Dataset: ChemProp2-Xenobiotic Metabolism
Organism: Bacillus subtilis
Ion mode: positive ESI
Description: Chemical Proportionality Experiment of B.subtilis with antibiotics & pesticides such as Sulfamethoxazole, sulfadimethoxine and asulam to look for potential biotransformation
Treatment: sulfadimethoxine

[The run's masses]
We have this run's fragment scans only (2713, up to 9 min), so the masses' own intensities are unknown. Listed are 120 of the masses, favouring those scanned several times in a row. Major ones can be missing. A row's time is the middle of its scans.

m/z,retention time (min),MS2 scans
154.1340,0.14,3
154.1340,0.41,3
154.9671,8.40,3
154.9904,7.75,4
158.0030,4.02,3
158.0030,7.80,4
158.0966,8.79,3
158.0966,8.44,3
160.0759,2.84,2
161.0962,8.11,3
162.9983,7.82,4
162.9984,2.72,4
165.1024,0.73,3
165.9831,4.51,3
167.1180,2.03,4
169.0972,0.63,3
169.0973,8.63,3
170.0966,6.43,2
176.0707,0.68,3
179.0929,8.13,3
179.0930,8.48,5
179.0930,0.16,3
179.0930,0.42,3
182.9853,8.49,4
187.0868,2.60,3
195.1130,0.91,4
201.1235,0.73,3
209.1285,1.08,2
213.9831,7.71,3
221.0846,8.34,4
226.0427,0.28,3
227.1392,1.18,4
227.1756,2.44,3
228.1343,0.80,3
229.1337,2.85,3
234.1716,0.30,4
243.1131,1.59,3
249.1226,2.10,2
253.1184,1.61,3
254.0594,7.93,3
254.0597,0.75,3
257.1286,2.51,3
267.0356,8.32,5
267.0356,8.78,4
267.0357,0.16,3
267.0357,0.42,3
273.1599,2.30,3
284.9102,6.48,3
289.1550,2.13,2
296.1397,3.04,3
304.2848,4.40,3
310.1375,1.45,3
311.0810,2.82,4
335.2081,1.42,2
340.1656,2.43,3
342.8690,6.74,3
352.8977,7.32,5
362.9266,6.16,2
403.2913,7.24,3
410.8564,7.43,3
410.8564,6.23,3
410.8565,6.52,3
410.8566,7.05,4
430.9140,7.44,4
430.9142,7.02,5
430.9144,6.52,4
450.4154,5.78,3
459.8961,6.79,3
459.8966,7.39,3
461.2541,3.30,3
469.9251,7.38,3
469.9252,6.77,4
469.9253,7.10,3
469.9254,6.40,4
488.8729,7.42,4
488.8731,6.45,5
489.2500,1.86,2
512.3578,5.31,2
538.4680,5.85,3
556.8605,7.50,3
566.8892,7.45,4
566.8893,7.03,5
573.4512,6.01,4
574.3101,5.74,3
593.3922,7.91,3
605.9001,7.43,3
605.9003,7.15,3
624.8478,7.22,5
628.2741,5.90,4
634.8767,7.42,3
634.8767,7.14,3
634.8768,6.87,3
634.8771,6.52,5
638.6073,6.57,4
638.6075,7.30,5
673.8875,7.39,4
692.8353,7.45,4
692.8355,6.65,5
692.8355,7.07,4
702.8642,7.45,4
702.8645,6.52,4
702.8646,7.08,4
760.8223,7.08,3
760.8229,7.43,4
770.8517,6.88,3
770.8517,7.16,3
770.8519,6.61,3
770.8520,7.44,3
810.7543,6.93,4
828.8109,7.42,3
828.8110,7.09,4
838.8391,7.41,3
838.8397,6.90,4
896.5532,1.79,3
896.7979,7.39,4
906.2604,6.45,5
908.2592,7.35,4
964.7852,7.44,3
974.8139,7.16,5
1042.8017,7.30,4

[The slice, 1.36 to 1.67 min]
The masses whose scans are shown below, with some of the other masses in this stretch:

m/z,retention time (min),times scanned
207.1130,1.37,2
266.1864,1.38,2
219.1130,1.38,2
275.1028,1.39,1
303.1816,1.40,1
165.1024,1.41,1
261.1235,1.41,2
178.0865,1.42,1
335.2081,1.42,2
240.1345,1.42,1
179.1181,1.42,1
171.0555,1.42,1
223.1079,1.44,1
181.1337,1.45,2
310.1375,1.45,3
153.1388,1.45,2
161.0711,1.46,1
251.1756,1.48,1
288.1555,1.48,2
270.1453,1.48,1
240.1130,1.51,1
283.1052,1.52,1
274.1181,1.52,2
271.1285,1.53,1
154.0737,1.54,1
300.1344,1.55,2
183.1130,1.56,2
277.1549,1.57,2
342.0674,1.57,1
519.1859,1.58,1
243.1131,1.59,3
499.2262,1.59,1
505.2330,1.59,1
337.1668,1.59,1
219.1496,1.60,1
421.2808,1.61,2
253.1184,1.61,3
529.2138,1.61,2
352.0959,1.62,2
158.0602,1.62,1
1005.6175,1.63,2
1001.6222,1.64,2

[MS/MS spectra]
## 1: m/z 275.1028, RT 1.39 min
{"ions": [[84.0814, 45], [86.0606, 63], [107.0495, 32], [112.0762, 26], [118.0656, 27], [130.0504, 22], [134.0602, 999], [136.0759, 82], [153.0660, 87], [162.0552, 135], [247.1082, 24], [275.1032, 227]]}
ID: C14H15N2O4+; most likely C14H14N2O4 as [M+H]+. No structure assigned. Class: Carboxylic acids and derivatives.
Structure candidates for C14H14N2O4 [M+H]+, most likely first: O=C1NC(=Cc2ccc(O)cc2)C(=O)N2CC(O)CC12 (in silico) (0.16); O=C1NC(=Cc2ccc(O)cc2)C(=O)N2CCC(O)C12 (in silico) (0.03); none of these (0.81)
Fragment ions: m/z 275.1032 C14H15N2O4+ precursor; m/z 162.0552 C9H8NO2+; m/z 153.0660 C7H9N2O2+; m/z 136.0759 C8H10NO+; m/z 134.0602 C8H8NO+; m/z 86.0606 C4H8NO+; m/z 84.0814 C5H10N+

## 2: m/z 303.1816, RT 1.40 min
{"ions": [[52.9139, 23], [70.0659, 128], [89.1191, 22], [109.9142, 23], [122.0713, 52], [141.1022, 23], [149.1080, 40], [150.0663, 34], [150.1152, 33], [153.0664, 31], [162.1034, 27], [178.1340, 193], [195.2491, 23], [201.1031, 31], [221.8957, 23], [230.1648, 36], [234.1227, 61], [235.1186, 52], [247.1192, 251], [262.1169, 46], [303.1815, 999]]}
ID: C16H23N4O2+; most likely C16H22N4O2 as [M+H]+. No structure assigned. Class: Carboxylic acids and derivatives.
Structure candidates for C16H22N4O2 [M+H]+, most likely first: C=CC(C)(C)c1[nH]cnc1CC1NC(=O)C2CCCN2C1=O (in silico) (0.07); CC(C)=CCc1ncc(CC2N=C(O)C3CCCN3C2=O)[nH]1 (in silico) (0.07); Viridamine, CC(C)=CCc1ncc(C=C2N=C(O)C(C(C)C)N=C2O)[nH]1 (0.06); none of these (0.80)
Fragment ions: m/z 303.1815 C16H23N4O2+ precursor; m/z 247.1192 C12H15N4O2+; m/z 235.1186 C11H15N4O2+; m/z 230.1648 C14H20N3+; m/z 201.1031 C12H13N2O+; m/z 178.1340 C10H16N3+; m/z 162.1034 C9H12N3+; m/z 153.0664 C7H9N2O2+; m/z 150.1152 C9H14N2+•; m/z 150.0663 C7H8N3O+; m/z 149.1080 C9H13N2+; m/z 141.1022 C7H13N2O+; m/z 122.0713 C6H8N3+; m/z 70.0659 C4H8N+

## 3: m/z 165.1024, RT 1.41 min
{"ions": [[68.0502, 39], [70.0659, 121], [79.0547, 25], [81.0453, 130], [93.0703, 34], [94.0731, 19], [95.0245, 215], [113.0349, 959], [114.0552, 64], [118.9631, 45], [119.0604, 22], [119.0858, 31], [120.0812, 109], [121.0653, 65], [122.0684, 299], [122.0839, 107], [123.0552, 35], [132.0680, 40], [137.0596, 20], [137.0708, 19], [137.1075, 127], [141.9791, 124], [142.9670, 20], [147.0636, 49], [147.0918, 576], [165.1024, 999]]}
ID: Ion formula C9H13N2O+; adduct and structure open.
Fragment ions: m/z 165.1024 C9H13N2O+ precursor; m/z 147.0918 C9H11N2+; m/z 137.1075 C8H13N2+; m/z 122.0839 C7H10N2+•; m/z 121.0653 C8H9O+; m/z 120.0812 C8H10N+; m/z 95.0245 C4H3N2O+; m/z 81.0453 C4H5N2+; m/z 70.0659 C4H8N+; m/z 68.0502 C4H6N+

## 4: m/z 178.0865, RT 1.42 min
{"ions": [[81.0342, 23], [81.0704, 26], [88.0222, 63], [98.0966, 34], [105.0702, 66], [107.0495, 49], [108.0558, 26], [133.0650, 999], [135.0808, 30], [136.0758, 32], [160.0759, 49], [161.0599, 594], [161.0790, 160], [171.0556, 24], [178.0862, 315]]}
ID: Ion formula C10H12NO2+; adduct and structure open.
Fragment ions: m/z 178.0862 C10H12NO2+ precursor; m/z 161.0599 C10H9O2+; m/z 160.0759 C10H10NO+; m/z 133.0650 C9H9O+; m/z 107.0495 C7H7O+; m/z 105.0702 C8H9+

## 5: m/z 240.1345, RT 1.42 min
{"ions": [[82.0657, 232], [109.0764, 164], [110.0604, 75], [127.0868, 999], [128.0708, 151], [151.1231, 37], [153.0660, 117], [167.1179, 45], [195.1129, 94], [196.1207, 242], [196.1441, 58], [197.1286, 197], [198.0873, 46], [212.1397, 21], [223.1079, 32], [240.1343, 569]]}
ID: Tentative composition C11H18N3O3+.
Fragment ions: m/z 240.1343 C11H18N3O3+ precursor; m/z 198.0873 C8H12N3O3+; m/z 197.1286 C10H17N2O2+; m/z 196.1441 C10H18N3O+; m/z 196.1207 C10H16N2O2+•; m/z 195.1129 C10H15N2O2+; m/z 167.1179 C9H15N2O+; m/z 153.0660 C7H9N2O2+; m/z 128.0708 C6H10NO2+; m/z 127.0868 C6H11N2O+; m/z 110.0604 C6H8NO+; m/z 109.0764 C6H9N2+; m/z 82.0657 C5H8N+

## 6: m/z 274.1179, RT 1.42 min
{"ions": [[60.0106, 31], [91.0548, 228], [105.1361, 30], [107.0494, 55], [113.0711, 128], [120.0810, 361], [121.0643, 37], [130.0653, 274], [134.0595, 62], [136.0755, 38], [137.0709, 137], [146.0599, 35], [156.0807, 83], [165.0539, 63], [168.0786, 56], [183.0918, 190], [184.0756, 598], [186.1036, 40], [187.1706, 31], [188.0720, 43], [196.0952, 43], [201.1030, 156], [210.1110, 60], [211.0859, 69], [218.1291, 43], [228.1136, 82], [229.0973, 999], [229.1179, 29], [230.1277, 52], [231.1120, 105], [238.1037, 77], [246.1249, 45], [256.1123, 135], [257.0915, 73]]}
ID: Likely metal adduct ion.

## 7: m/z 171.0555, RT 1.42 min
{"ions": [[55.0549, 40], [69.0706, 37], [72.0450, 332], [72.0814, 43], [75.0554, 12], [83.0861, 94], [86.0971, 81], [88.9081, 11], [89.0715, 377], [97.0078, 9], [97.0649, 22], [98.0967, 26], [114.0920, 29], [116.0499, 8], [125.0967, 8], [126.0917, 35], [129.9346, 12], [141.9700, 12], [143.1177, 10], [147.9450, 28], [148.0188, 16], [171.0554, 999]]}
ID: Tentative composition C10H7N2O+. This ion alone may not settle the call.

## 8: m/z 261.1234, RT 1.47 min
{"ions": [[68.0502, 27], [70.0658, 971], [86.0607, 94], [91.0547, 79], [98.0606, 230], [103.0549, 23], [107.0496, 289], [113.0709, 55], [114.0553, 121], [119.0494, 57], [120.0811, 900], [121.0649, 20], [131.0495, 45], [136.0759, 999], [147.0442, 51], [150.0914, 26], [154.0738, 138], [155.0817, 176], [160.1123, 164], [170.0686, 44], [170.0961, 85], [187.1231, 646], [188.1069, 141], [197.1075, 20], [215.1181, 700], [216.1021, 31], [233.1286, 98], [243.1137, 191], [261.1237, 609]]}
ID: Likely cyclo(tyrosyl-prolyl), O=C1NC(Cc2ccc(O)cc2)C(=O)N2CCCC12 or a close isomer (C14H16N2O3, [M+H]+). Class: Carboxylic acids and derivatives.
Fragment ions: m/z 261.1237 C14H17N2O3+ precursor; m/z 243.1137 C14H15N2O2+; m/z 233.1286 C13H17N2O2+; m/z 215.1181 C13H15N2O+; m/z 188.1069 C12H14NO+; m/z 187.1231 C12H15N2+; m/z 170.0961 C12H12N+; m/z 160.1123 C11H14N+; m/z 155.0817 C7H11N2O2+; m/z 154.0738 C7H10N2O2+•; m/z 147.0442 C9H7O2+; m/z 136.0759 C8H10NO+; m/z 131.0495 C9H7O+; m/z 120.0811 C8H10N+; m/z 119.0494 C8H7O+; m/z 114.0553 C5H8NO2+; m/z 113.0709 C5H9N2O+; m/z 107.0496 C7H7O+; m/z 98.0606 C5H8NO+; m/z 91.0547 C7H7+; m/z 86.0607 C4H8NO+; m/z 70.0658 C4H8N+

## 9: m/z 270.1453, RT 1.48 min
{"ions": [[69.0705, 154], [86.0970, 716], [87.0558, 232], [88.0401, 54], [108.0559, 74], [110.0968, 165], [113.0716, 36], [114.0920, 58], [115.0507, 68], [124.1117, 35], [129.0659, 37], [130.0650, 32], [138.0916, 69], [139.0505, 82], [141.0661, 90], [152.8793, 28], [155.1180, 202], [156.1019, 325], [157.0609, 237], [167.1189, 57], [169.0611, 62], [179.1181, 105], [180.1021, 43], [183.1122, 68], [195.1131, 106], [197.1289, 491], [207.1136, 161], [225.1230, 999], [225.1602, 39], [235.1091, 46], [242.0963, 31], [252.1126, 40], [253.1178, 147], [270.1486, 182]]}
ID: Tentative composition C12H20N3O4+. Class: Carboxylic acids and derivatives.
Fragment ions: m/z 270.1486 C12H20N3O4+ precursor; m/z 253.1178 C12H17N2O4+; m/z 235.1091 C12H15N2O3+; m/z 225.1230 C11H17N2O3+; m/z 207.1136 C11H15N2O2+; m/z 197.1289 C10H17N2O2+; m/z 195.1131 C10H15N2O2+; m/z 183.1122 C9H15N2O2+; m/z 180.1021 C10H14NO2+; m/z 179.1181 C10H15N2O+; m/z 169.0611 C7H9N2O3+; m/z 167.1189 C9H15N2O+; m/z 157.0609 C6H9N2O3+; m/z 156.1019 C8H14NO2+; m/z 155.1180 C8H15N2O+; m/z 141.0661 C6H9N2O2+; m/z 139.0505 C6H7N2O2+; m/z 138.0916 C8H12NO+; m/z 115.0507 C4H7N2O2+; m/z 114.0920 C6H12NO+; m/z 110.0968 C7H12N+; m/z 108.0559 C5H6N3+; m/z 88.0401 C3H6NO2+; m/z 87.0558 C3H7N2O+; m/z 86.0970 C5H12N+; m/z 69.0705 C5H9+

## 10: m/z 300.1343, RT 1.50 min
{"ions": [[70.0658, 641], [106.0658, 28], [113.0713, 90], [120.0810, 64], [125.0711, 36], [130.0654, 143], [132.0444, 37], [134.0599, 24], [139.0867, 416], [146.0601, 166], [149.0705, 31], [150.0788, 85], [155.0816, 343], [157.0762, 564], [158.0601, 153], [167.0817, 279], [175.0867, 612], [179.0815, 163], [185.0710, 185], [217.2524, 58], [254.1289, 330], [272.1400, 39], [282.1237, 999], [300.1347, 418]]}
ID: [M+H]+ of C16H17N3O3; a weak lead is O=C1C2CC3(O)c4ccccc4NC3N2C(=O)C2CCCN12 or something close to it. Class: Indoles and derivatives.
Fragment ions: m/z 300.1347 C16H18N3O3+ precursor; m/z 282.1237 C16H16N3O2+; m/z 254.1289 C15H16N3O+; m/z 185.0710 C11H9N2O+; m/z 179.0815 C9H11N2O2+; m/z 175.0867 C10H11N2O+; m/z 167.0817 C8H11N2O2+; m/z 158.0601 C10H8NO+; m/z 157.0762 C10H9N2+; m/z 155.0816 C7H11N2O2+; m/z 146.0601 C9H8NO+; m/z 139.0867 C7H11N2O+; m/z 130.0654 C9H8N+; m/z 120.0810 C8H10N+; m/z 113.0713 C5H9N2O+; m/z 70.0658 C4H8N+

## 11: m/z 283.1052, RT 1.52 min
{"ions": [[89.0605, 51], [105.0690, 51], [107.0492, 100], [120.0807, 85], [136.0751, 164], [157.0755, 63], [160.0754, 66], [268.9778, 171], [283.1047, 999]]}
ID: Ion formula C14H16N2NaO3+; adduct and structure open. Class: Carboxylic acids and derivatives. This ion alone may not settle the call.
Fragment ions: m/z 283.1047 C14H16N2NaO3+ precursor; m/z 160.0754 C10H10NO+; m/z 157.0755 C10H9N2+; m/z 136.0751 C8H10NO+; m/z 120.0807 C8H10N+; m/z 107.0492 C7H7O+

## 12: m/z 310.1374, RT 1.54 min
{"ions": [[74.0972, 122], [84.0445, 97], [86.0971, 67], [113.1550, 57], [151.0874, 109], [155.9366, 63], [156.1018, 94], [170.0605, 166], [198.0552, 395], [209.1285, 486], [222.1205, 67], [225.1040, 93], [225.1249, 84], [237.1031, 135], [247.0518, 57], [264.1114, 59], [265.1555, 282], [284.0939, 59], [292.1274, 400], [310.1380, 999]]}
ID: C12H21N3NaO5+; most likely C12H21N3O5 as [M+Na]+. No structure assigned. This scan alone may not settle the call.
Fragment ions: m/z 310.1380 C12H21N3NaO5+ precursor; m/z 292.1274 C12H19N3NaO4+; m/z 209.1285 C11H17N2O2+; m/z 170.0605 C11H8NO+; m/z 156.1018 C8H14NO2+; m/z 151.0874 C8H11N2O+; m/z 86.0971 C5H12N+; m/z 84.0445 C4H6NO+; m/z 74.0972 C4H12N+

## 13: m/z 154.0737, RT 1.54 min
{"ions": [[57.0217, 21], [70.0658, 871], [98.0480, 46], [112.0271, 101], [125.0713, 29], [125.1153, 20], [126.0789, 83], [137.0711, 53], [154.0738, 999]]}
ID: Mass differences fit C3H6 to 112.0271. Low-mass fragments fit 137.0711 C7H9N2O+.

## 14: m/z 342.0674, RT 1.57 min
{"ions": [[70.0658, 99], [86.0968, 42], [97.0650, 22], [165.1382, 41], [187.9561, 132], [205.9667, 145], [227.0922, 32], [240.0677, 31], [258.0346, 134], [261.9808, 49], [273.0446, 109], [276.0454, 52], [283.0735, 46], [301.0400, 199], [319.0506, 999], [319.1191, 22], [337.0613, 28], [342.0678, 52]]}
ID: Likely metal adduct ion.

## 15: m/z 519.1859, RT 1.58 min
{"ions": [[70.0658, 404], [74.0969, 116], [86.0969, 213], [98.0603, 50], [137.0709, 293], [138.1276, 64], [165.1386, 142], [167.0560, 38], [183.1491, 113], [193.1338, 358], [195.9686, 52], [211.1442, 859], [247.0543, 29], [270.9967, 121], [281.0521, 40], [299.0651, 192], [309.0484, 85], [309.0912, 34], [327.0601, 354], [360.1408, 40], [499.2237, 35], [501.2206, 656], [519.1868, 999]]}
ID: Low-mass fragments fit 165.1386 C10H17N2+, 138.1276 C9H16N+, 137.0709 C7H9N2O+, 98.0603 C5H8NO+, 86.0969 C5H12N+, 74.0969 C4H12N+. Commonly read as 86.0969 (leucine or isoleucine immonium), though other structures fit.

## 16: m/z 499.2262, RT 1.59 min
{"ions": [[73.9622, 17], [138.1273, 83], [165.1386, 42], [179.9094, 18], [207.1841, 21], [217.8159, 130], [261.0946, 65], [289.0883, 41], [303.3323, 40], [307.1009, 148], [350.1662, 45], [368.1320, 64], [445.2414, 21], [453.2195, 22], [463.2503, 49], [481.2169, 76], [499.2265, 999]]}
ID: Mass differences fit H2O to 481.2169, HCl to 463.2503. Low-mass fragments fit 165.1386 C10H17N2+.

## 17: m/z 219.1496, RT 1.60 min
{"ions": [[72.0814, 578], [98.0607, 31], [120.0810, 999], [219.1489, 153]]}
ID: Likely 2-amino-3-phenyl-1-pyrrolidin-1-ylpropan-1-one, NC(Cc1ccccc1)C(=O)N1CCCC1 (C13H18N2O, [M+H]+). Class: Carboxylic acids and derivatives.
Structure candidates for C13H18N2O [M+H]+, most likely first: 2-amino-3-phenyl-1-pyrrolidin-1-ylpropan-1-one, NC(Cc1ccccc1)C(=O)N1CCCC1 (0.73); none of these (0.27)
Fragment ions: m/z 219.1489 C13H19N2O+ precursor; m/z 120.0810 C8H10N+ phenylalanine immonium; m/z 72.0814 C4H10N+

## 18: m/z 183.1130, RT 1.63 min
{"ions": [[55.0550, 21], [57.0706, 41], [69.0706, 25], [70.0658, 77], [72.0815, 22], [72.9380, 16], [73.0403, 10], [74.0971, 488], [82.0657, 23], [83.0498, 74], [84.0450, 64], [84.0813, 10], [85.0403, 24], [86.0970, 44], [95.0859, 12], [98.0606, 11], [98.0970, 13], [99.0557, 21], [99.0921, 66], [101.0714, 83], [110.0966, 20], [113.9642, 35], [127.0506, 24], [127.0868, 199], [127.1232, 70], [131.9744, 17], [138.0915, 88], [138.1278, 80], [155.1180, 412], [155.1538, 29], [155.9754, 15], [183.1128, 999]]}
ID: Tentative composition C9H15N2O2+. Possibly formed in the source.
Fragment ions: m/z 183.1128 C9H15N2O2+ precursor; m/z 155.1180 C8H15N2O+; m/z 138.0915 C8H12NO+; m/z 127.1232 C7H15N2+; m/z 127.0868 C6H11N2O+; m/z 127.0506 C5H7N2O2+; m/z 110.0966 C7H12N+; m/z 101.0714 C4H9N2O+; m/z 99.0921 C5H11N2+; m/z 99.0557 C4H7N2O+; m/z 86.0970 C5H12N+; m/z 85.0403 C3H5N2O+; m/z 84.0450 C4H6NO+; m/z 83.0498 C5H7O+; m/z 82.0657 C5H8N+; m/z 74.0971 C4H12N+; m/z 72.0815 C4H10N+; m/z 70.0658 C4H8N+; m/z 69.0706 C5H9+; m/z 57.0706 C4H9+; m/z 55.0550 C4H7+

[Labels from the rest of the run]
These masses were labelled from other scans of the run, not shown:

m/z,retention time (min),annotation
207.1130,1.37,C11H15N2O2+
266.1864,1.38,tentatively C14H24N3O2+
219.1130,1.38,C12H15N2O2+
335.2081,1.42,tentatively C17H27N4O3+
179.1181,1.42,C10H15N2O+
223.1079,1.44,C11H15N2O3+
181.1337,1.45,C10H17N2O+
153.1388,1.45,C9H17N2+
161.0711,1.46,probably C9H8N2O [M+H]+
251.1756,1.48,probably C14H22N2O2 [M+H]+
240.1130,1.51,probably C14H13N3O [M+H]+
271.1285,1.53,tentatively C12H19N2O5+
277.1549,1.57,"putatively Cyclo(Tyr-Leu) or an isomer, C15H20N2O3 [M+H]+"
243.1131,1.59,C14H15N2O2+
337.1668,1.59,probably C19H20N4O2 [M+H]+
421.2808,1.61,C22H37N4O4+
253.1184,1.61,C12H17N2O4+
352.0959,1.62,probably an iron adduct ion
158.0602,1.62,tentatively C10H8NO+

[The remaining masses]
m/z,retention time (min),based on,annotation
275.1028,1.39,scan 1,probably C14H14N2O4 [M+H]+
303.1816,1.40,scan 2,probably C16H22N4O2 [M+H]+
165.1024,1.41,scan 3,C9H13N2O+
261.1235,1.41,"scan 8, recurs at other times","likely cyclo(tyrosyl-prolyl) or an isomer, C14H16N2O3 [M+H]+ (perhaps background, or a peak's tail)"
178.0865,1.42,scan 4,C10H12NO2+
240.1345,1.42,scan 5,tentatively C11H18N3O3+
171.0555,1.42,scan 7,tentatively C10H7N2O+
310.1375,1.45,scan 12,probably C12H21N3O5 [M+Na]+
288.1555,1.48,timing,probably [M+H]+ of the molecule that gives 310.1375 (C12H21N3O5)
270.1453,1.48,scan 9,tentatively C12H20N3O4+
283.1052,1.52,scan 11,probably C14H16N2NaO3+
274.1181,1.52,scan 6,probably a metal adduct ion
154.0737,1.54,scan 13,unlabelled
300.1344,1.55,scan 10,"tentatively O=C1C2CC3(O)c4ccccc4NC3N2C(=O)C2CCCN12 or an isomer, C16H17N3O3 [M+H]+"
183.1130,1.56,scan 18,tentatively C9H15N2O2+
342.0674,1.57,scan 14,probably a metal adduct ion
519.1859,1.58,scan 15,unlabelled
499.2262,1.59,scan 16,unlabelled
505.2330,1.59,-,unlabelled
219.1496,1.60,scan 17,"likely 2-amino-3-phenyl-1-pyrrolidin-1-ylpropan-1-one, C13H18N2O [M+H]+"
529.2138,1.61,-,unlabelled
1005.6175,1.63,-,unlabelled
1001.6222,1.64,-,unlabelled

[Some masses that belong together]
- At 1.45 min, 2 masses probably come from one molecule, C12H21N3O5: 310.1375 [M+Na]+ and 288.1555 [M+H]+.